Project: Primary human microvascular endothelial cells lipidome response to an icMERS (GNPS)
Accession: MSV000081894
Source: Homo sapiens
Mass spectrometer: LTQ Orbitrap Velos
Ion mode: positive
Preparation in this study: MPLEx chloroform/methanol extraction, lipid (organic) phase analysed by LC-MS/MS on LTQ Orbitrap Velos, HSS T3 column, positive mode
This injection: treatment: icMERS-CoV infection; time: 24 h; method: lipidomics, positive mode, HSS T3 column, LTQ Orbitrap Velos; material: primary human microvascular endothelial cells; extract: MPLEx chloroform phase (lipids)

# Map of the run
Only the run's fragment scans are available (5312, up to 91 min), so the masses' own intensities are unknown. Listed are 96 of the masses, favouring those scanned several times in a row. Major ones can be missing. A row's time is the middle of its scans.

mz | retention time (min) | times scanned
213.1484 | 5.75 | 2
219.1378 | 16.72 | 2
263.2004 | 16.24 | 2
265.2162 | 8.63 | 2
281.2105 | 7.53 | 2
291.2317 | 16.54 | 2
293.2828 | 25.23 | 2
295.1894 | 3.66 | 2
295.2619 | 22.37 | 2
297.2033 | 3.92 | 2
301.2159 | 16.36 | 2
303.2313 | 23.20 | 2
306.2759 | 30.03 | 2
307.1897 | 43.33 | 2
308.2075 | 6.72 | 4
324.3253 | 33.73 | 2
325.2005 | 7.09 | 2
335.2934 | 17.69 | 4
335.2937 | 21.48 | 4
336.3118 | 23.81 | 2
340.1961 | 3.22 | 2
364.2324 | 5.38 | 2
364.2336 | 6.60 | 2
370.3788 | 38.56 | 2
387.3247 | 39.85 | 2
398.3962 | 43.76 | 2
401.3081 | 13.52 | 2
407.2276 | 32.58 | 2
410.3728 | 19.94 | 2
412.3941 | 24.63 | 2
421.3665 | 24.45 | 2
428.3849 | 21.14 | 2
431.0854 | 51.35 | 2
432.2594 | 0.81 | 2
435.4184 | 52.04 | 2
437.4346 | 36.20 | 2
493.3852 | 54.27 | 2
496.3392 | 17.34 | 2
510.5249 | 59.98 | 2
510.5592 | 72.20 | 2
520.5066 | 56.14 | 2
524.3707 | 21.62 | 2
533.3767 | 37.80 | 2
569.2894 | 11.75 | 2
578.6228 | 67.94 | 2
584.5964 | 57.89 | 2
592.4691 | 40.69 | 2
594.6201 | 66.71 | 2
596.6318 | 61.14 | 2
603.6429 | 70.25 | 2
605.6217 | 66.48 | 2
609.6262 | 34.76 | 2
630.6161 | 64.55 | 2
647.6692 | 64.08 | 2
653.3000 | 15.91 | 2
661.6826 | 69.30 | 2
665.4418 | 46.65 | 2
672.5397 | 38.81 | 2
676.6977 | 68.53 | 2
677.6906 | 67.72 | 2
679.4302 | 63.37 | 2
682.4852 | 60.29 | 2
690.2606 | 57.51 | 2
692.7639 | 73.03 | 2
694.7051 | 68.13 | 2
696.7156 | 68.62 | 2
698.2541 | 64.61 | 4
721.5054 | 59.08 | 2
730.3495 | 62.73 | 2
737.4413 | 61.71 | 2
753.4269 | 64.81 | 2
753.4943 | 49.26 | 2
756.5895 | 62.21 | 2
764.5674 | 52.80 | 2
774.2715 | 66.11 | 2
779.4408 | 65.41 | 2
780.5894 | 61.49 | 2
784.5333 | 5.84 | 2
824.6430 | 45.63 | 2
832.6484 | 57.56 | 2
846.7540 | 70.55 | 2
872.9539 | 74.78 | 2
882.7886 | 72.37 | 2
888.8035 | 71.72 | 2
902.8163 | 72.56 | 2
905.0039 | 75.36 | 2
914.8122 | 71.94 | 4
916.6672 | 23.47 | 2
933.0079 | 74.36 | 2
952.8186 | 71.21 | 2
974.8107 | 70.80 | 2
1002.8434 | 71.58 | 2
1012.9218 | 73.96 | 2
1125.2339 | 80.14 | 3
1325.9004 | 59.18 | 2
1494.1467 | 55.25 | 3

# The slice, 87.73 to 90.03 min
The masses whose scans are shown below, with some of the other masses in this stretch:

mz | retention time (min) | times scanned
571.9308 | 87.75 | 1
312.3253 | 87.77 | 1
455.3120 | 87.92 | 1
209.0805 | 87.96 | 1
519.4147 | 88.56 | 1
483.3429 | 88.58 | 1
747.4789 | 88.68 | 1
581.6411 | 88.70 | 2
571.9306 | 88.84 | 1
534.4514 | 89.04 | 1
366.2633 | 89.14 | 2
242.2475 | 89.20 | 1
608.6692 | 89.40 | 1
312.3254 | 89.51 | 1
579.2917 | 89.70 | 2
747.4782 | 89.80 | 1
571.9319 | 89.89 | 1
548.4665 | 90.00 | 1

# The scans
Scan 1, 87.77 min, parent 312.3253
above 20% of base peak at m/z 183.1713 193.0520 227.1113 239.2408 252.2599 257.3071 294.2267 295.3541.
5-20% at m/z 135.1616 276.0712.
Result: Ion formula probably C20H42NO+. Much of the strong signal is not assigned to this ion.

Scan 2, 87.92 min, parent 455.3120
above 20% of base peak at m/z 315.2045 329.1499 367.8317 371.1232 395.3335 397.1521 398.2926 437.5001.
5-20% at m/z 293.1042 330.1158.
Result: Ion formula probably C27H44NaO4+. Another ion of the same compound would help confirm this.

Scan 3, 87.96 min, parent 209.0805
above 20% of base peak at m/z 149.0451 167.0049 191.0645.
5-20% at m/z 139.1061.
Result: Likely siloxane background ion. Confidence 0.95.

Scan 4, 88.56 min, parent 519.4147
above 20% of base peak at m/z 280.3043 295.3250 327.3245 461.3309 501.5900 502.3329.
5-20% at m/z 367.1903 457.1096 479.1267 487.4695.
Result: Ion formula probably C31H55N2O4+. Another ion of the same compound would help confirm this. Much of the strong signal is not assigned to this ion.

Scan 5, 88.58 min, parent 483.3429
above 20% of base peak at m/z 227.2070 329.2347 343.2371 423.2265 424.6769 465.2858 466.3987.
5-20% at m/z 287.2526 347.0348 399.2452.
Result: Composition C29H48NaO4+; not identified further. This scan alone may not settle the call.

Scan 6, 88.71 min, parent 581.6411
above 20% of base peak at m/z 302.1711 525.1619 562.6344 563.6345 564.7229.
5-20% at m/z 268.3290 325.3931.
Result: Likely inorganic or metal-containing ion. Confidence 0.65.

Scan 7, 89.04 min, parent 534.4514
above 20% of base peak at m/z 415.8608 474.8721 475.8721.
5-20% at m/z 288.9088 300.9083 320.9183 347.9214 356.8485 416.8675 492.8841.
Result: Ion formula probably C33H60NO4+. This scan alone may not settle the call.

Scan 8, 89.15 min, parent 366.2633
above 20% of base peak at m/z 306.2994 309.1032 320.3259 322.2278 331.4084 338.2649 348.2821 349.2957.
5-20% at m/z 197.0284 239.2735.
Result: Ion formula probably C21H36NO4+. This scan alone may not settle the call. Much of the strong signal is not assigned to this ion.

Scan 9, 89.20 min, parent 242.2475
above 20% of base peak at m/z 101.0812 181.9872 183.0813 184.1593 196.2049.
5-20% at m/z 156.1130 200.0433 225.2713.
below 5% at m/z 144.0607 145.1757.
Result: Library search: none. Formula: undetermined. Precursor loses C2H6O to 196.2049.

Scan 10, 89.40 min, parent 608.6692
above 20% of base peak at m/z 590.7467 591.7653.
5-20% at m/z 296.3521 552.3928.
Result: Ion formula probably C41H86NO+.

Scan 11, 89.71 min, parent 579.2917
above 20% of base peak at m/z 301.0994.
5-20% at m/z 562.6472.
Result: Composition C32H44NaO8+; not identified further. Confidence 0.92.

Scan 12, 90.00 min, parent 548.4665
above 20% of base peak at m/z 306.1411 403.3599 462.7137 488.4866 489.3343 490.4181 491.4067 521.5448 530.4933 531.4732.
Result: Ion formula probably C34H62NO4+. This scan alone may not settle the call. Much of the strong signal is not assigned to this ion.

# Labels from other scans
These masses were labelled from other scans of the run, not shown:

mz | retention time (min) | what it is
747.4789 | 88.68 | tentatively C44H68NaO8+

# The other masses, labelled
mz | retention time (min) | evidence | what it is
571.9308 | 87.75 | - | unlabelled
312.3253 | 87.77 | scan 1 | tentatively C20H42NO+ (the spectrum may be mixed)
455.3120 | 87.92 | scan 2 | tentatively C27H44NaO4+
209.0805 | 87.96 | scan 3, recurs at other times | probably a siloxane background ion (perhaps background, or a peak's tail)
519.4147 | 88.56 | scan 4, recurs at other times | tentatively C31H55N2O4+ (the spectrum may be mixed) (perhaps background, or a peak's tail)
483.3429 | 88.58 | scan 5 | probably C29H48NaO4+
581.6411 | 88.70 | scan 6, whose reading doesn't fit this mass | unlabelled
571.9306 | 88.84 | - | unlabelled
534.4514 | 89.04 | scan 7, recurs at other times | tentatively C33H60NO4+ (perhaps background, or a peak's tail)
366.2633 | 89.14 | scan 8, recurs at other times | tentatively C21H36NO4+ (the spectrum may be mixed) (perhaps background, or a peak's tail)
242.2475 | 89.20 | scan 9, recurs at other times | unlabelled (perhaps background, or a peak's tail)
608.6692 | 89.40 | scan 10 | tentatively C41H86NO+
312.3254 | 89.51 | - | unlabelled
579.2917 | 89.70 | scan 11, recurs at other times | C32H44NaO8+ (perhaps background, or a peak's tail)
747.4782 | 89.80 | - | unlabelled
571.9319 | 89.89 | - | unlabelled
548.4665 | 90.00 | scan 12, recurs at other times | tentatively C34H62NO4+ (the spectrum may be mixed) (perhaps background, or a peak's tail)